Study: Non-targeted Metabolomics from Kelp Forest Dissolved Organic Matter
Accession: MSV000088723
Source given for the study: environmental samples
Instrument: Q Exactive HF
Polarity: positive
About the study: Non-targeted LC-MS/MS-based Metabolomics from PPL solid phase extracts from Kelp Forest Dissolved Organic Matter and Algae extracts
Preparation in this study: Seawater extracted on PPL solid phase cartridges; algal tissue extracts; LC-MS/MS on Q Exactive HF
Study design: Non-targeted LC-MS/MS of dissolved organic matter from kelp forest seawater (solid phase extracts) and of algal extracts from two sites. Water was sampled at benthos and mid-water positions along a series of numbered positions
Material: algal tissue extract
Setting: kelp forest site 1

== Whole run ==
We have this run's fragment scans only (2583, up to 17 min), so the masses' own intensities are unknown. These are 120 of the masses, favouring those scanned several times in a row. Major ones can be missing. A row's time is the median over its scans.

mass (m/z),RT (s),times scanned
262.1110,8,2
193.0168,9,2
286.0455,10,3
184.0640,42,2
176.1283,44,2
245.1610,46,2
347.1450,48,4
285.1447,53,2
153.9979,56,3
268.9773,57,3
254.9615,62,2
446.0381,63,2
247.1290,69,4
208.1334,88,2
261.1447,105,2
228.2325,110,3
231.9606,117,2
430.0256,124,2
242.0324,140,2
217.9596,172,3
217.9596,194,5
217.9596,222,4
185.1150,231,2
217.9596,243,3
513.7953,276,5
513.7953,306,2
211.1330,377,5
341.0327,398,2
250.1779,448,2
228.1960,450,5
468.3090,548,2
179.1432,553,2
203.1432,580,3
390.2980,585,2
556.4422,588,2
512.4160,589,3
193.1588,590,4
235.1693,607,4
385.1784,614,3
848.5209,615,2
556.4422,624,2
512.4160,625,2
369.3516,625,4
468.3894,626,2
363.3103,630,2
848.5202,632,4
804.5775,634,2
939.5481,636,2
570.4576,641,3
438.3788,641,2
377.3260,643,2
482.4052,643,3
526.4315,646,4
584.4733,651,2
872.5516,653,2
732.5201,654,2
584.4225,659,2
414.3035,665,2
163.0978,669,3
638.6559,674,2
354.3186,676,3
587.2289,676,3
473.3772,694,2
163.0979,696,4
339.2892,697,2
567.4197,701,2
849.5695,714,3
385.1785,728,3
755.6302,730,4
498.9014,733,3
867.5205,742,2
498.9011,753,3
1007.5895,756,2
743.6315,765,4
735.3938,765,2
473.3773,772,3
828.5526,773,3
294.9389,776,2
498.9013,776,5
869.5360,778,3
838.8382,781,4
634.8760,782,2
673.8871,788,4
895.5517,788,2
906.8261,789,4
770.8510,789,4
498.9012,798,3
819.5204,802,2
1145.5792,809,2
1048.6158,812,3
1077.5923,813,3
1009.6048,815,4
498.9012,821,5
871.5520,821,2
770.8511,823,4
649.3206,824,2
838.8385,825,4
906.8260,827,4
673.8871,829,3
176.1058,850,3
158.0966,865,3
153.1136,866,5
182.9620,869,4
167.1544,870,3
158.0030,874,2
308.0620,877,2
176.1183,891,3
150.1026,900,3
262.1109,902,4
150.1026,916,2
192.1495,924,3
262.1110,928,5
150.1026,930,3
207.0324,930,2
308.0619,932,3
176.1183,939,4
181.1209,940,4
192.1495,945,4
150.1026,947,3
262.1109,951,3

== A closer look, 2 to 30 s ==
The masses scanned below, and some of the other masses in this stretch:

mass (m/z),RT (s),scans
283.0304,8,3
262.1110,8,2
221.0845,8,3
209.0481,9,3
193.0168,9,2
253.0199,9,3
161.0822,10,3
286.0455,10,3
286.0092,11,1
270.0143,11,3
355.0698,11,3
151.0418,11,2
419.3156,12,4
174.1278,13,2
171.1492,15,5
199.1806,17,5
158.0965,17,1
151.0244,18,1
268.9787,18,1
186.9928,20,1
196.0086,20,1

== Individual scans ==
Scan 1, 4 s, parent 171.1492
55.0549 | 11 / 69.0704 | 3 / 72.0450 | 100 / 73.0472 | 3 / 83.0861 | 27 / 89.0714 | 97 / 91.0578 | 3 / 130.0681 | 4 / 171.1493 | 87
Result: Likely formula C9H18N2O ([M+H]+, ion C9H19N2O+). (p = 0.90).
Peak formulas, by exact mass:
- 55.0549: C4H7+
- 72.0450: C3H6NO+ (C6H13N lost)
- 83.0861: C6H11+ (C3H8N2O lost)
- 89.0714: C3H9N2O+ (C6H10 lost)
- 171.1493: C9H19N2O+ precursor
Structure candidates for C9H18N2O [M+H]+, most likely first:
- 3-Cyclohexyl-1,1-dimethylurea, CN(C)C(=O)NC1CCCCC1: 0.14
- none of these: 0.86

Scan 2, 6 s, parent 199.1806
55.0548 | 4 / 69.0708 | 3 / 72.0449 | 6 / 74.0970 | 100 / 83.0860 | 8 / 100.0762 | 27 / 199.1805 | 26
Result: Likely formula C11H22N2O ([M+H]+, ion C11H23N2O+). (p = 0.96). Likely class: Organic carbonic acids and derivatives.
Peak formulas, by exact mass:
- 72.0449: C3H6NO+
- 74.0970: C4H12N+
- 83.0860: C6H11+
- 100.0762: C5H10NO+ (C6H13N lost)
- 199.1805: C11H23N2O+ precursor
Structure candidates for C11H22N2O [M+H]+, most likely first:
- 3-cyclohexyl-1,1-diethylurea, CCN(CC)C(=O)NC1CCCCC1: 0.20
- none of these: 0.80

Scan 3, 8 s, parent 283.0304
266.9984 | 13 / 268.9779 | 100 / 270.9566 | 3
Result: Likely inorganic or metal-containing ion. (p = 0.80)

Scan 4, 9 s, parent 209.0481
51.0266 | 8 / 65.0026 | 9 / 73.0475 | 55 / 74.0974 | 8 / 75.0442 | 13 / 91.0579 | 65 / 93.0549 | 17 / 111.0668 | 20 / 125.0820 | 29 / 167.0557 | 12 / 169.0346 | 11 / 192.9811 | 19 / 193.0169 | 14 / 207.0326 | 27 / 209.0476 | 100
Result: Likely metal adduct ion. (p = 0.97)

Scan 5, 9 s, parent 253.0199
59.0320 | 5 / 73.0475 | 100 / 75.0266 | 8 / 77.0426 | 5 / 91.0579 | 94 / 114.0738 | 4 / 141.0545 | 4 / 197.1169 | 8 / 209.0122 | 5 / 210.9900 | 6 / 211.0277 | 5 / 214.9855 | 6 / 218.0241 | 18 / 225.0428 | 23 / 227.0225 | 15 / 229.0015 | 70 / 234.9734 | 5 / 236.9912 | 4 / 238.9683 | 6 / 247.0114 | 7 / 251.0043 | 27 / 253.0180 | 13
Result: Reads as iron adduct ion (FeC7H17O4S+). (p = 0.92)

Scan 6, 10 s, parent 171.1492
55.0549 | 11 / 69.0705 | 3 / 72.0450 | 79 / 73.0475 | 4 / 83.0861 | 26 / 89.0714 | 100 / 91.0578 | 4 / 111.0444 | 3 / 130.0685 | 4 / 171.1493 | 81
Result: Likely formula C9H18N2O ([M+H]+, ion C9H19N2O+). (p = 0.90).
Peak formulas, by exact mass:
- 55.0549: C4H7+
- 72.0450: C3H6NO+ (C6H13N lost)
- 83.0861: C6H11+ (C3H8N2O lost)
- 89.0714: C3H9N2O+ (C6H10 lost)
- 171.1493: C9H19N2O+ precursor
Structure candidates for C9H18N2O [M+H]+, most likely first:
- 3-Cyclohexyl-1,1-dimethylurea, CN(C)C(=O)NC1CCCCC1: 0.14
- none of these: 0.86

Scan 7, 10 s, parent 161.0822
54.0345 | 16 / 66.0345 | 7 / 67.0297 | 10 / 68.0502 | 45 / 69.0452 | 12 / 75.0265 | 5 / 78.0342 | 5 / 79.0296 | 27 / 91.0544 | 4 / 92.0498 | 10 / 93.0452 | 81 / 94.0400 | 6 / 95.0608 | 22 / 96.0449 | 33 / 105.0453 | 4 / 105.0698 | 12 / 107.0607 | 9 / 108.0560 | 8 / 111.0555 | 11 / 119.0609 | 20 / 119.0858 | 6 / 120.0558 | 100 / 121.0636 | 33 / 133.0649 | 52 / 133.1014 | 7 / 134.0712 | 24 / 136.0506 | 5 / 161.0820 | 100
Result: The ion is C8H9N4+. (p = 1.00).
Peak formulas, by exact mass:
- 54.0345: C3H4N+
- 66.0345: C4H4N+ (C4H5N3 lost)
- 67.0297: C3H3N2+ (C5H6N2 lost)
- 68.0502: C4H6N+ (C4H3N3 lost)
- 69.0452: C3H5N2+ (C5H4N2 lost)
- 78.0342: C5H4N+ (C3H5N3 lost)
- 79.0296: C4H3N2+ (C4H6N2 lost)
- 92.0498: C6H6N+ (C2H3N3 lost)
- 93.0452: C5H5N2+ (C3H4N2 lost)
- 94.0400: C4H4N3+ (C4H5N lost)
- 95.0608: C5H7N2+ (C3H2N2 lost)
- 105.0453: C6H5N2+ (C2H4N2 lost)
- 107.0607: C6H7N2+ (C2H2N2 lost)
- 108.0560: C5H6N3+ (C3H3N lost)
- 119.0609: C7H7N2+ (CH2N2 lost)
- 120.0558: C6H6N3+ (C2H3N lost)
- 121.0636: C6H7N3+•
- 161.0820: C8H9N4+ precursor

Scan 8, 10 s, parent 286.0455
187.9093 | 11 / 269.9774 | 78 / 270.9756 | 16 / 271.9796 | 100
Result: Likely inorganic or metal-containing ion. This scan alone may not settle the call. (p = 0.78)

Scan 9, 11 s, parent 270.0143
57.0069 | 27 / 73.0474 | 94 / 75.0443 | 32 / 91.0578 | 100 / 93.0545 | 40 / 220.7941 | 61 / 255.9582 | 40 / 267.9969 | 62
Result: Likely siloxane background ion. This scan alone may not settle the call. (p = 0.93)

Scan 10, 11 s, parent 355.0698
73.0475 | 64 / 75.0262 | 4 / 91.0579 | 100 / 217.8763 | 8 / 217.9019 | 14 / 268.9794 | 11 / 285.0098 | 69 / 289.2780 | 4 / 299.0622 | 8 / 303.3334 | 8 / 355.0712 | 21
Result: Likely siloxane background ion. (p = 0.95)

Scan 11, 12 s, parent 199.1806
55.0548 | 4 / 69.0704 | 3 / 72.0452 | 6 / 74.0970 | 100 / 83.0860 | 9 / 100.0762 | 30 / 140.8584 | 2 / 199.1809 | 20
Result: Likely formula C11H22N2O ([M+H]+, ion C11H23N2O+). (p = 0.96).
Peak formulas, by exact mass:
- 72.0452: C3H6NO+
- 74.0970: C4H12N+
- 83.0860: C6H11+
- 100.0762: C5H10NO+ (C6H13N lost)
- 199.1809: C11H23N2O+ precursor
Structure candidates for C11H22N2O [M+H]+, most likely first:
- 3-cyclohexyl-1,1-diethylurea, CCN(CC)C(=O)NC1CCCCC1: 0.20
- none of these: 0.80

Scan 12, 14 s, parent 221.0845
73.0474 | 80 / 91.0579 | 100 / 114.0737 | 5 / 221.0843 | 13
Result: Likely metal adduct ion. (p = 0.97)

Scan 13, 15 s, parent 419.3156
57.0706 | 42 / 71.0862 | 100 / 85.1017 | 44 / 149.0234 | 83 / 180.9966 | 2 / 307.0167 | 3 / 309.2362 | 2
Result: Likely formula C26H42O4 ([M+H]+, ion C26H43O4+). (p = 0.98). Likely class: Benzene and substituted derivatives.
Peak formulas, by exact mass:
- 57.0706: C4H9+
- 71.0862: C5H11+
- 85.1017: C6H13+
- 149.0234: C8H5O3+

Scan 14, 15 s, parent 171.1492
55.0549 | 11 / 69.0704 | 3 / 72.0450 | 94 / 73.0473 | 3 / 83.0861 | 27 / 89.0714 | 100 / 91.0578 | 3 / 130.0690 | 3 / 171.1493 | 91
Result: Likely formula C9H18N2O ([M+H]+, ion C9H19N2O+). (p = 0.90).
Peak formulas, by exact mass:
- 55.0549: C4H7+
- 72.0450: C3H6NO+ (C6H13N lost)
- 83.0861: C6H11+ (C3H8N2O lost)
- 89.0714: C3H9N2O+ (C6H10 lost)
- 171.1493: C9H19N2O+ precursor
Structure candidates for C9H18N2O [M+H]+, most likely first:
- 3-Cyclohexyl-1,1-dimethylurea, CN(C)C(=O)NC1CCCCC1: 0.14
- none of these: 0.86

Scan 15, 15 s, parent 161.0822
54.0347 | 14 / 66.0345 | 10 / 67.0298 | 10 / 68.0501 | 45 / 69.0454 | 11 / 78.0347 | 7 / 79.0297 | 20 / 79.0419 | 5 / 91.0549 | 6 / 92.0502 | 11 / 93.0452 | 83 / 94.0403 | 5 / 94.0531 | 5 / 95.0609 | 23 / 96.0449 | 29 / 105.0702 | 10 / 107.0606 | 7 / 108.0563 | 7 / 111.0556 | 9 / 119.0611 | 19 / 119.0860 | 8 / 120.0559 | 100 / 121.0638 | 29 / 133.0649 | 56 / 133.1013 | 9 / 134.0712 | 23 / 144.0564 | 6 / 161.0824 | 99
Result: The ion is C8H9N4+. (p = 1.00).
Peak formulas, by exact mass:
- 54.0347: C3H4N+
- 66.0345: C4H4N+ (C4H5N3 lost)
- 67.0298: C3H3N2+ (C5H6N2 lost)
- 68.0501: C4H6N+ (C4H3N3 lost)
- 69.0454: C3H5N2+ (C5H4N2 lost)
- 78.0347: C5H4N+ (C3H5N3 lost)
- 79.0297: C4H3N2+ (C4H6N2 lost)
- 92.0502: C6H6N+ (C2H3N3 lost)
- 93.0452: C5H5N2+ (C3H4N2 lost)
- 94.0403: C4H4N3+ (C4H5N lost)
- 95.0609: C5H7N2+ (C3H2N2 lost)
- 107.0606: C6H7N2+ (C2H2N2 lost)
- 108.0563: C5H6N3+ (C3H3N lost)
- 119.0611: C7H7N2+ (CH2N2 lost)
- 120.0559: C6H6N3+ (C2H3N lost)
- 121.0638: C6H7N3+•
- 144.0564: C8H6N3+ (NH3 lost)
- 161.0824: C8H9N4+ precursor

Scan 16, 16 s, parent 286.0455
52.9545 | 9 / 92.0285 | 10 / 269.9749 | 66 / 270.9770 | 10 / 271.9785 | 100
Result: Likely inorganic or metal-containing ion. This scan alone may not settle the call. (p = 0.78)

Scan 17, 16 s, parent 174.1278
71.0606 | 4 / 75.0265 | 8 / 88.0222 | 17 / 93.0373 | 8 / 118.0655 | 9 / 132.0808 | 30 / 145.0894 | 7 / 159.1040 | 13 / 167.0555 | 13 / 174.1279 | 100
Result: [M+H]+ of C12H15N; a weak lead is 2,2,4-Trimethyl-1,2-dihydroquinoline, CC1=CC(C)(C)Nc2ccccc21 or something close to it. (p = 0.60).
Peak formulas, by exact mass:
- 118.0655: C8H8N+ (C4H8 lost)
- 132.0808: C9H10N+ (C3H6 lost)
- 145.0894: C10H11N+•
- 159.1040: C11H13N+•
- 174.1279: C12H16N+ precursor
Structure candidates for C12H15N [M+H]+, most likely first:
- 2,2,4-Trimethyl-1,2-dihydroquinoline, CC1=CC(C)(C)Nc2ccccc21: 0.48
- none of these: 0.52

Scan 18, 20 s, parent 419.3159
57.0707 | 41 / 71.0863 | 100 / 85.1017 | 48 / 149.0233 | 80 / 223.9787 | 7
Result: Likely formula C26H42O4 ([M+H]+, ion C26H43O4+). (p = 0.98). Likely class: Benzene and substituted derivatives.
Peak formulas, by exact mass:
- 57.0707: C4H9+
- 71.0863: C5H11+
- 85.1017: C6H13+
- 149.0233: C8H5O3+

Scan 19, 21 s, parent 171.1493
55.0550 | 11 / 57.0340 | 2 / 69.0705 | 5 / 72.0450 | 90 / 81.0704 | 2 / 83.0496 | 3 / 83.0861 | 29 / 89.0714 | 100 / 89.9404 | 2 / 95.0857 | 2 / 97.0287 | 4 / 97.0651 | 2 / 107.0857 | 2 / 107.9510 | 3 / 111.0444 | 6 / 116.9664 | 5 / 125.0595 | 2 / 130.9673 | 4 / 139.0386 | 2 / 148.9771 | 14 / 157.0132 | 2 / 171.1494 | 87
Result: Likely formula C9H18N2O ([M+H]+, ion C9H19N2O+). (p = 0.88).
Peak formulas, by exact mass:
- 55.0550: C4H7+
- 69.0705: C5H9+
- 72.0450: C3H6NO+ (C6H13N lost)
- 83.0861: C6H11+ (C3H8N2O lost)
- 89.0714: C3H9N2O+ (C6H10 lost)
- 171.1494: C9H19N2O+ precursor
Structure candidates for C9H18N2O [M+H]+, most likely first:
- 3-Cyclohexyl-1,1-dimethylurea, CN(C)C(=O)NC1CCCCC1: 0.14
- none of these: 0.86

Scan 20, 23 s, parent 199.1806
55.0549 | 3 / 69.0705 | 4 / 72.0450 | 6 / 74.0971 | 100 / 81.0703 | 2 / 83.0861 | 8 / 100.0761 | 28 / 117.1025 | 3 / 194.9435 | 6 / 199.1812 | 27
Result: Likely formula C11H22N2O ([M+H]+, ion C11H23N2O+). (p = 0.95).
Peak formulas, by exact mass:
- 72.0450: C3H6NO+
- 74.0971: C4H12N+
- 83.0861: C6H11+
- 100.0761: C5H10NO+ (C6H13N lost)
- 199.1812: C11H23N2O+ precursor
Structure candidates for C11H22N2O [M+H]+, most likely first:
- 3-cyclohexyl-1,1-diethylurea, CCN(CC)C(=O)NC1CCCCC1: 0.20
- none of these: 0.80

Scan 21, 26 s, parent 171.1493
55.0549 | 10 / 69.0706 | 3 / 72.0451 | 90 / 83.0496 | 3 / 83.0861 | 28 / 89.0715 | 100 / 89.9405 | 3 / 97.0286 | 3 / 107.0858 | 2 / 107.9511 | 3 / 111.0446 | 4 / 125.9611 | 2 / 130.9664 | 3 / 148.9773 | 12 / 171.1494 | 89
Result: Likely formula C9H18N2O ([M+H]+, ion C9H19N2O+). (p = 0.89).
Peak formulas, by exact mass:
- 55.0549: C4H7+
- 72.0451: C3H6NO+ (C6H13N lost)
- 83.0861: C6H11+ (C3H8N2O lost)
- 89.0715: C3H9N2O+ (C6H10 lost)
- 171.1494: C9H19N2O+ precursor
Structure candidates for C9H18N2O [M+H]+, most likely first:
- 3-Cyclohexyl-1,1-dimethylurea, CN(C)C(=O)NC1CCCCC1: 0.14
- none of these: 0.86

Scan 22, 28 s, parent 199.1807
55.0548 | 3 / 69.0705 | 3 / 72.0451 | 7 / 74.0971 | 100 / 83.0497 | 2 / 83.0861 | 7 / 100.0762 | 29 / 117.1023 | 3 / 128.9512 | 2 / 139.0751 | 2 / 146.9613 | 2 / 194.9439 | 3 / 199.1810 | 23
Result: Likely formula C11H22N2O ([M+H]+, ion C11H23N2O+). (p = 0.95).
Peak formulas, by exact mass:
- 72.0451: C3H6NO+
- 74.0971: C4H12N+
- 83.0861: C6H11+
- 100.0762: C5H10NO+ (C6H13N lost)
- 199.1810: C11H23N2O+ precursor
Structure candidates for C11H22N2O [M+H]+, most likely first:
- 3-cyclohexyl-1,1-diethylurea, CCN(CC)C(=O)NC1CCCCC1: 0.20
- none of these: 0.80

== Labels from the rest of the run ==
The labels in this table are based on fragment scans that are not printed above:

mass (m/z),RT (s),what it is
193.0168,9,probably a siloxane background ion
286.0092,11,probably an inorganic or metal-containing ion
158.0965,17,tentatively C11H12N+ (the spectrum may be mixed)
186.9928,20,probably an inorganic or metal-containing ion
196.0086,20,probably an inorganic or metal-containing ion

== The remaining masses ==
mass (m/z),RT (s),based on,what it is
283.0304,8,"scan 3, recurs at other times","probably an inorganic or metal-containing ion (perhaps background, or a peak's tail)"
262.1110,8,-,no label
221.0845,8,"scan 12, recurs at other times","probably a metal adduct ion (perhaps background, or a peak's tail)"
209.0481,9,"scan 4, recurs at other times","probably a metal adduct ion (perhaps background, or a peak's tail)"
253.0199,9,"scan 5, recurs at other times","probably an iron adduct ion (perhaps background, or a peak's tail)"
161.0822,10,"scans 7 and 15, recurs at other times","C8H9N4+ (perhaps background, or a peak's tail)"
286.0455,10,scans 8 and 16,probably an inorganic or metal-containing ion
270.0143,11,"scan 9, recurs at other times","probably a siloxane background ion (perhaps background, or a peak's tail)"
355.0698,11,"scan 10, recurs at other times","probably a siloxane background ion (perhaps background, or a peak's tail)"
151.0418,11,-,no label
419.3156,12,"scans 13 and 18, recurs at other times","probably C26H42O4 [M+H]+ (perhaps background, or a peak's tail)"
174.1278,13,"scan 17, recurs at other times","tentatively 2,2,4-Trimethyl-1,2-dihydroquinoline or an isomer, C12H15N [M+H]+, usually a lab contaminant (perhaps background, or a peak's tail)"
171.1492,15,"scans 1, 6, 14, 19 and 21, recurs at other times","probably C9H18N2O [M+H]+ (perhaps background, or a peak's tail)"
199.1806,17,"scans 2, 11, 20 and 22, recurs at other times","probably C11H22N2O [M+H]+ (perhaps background, or a peak's tail)"
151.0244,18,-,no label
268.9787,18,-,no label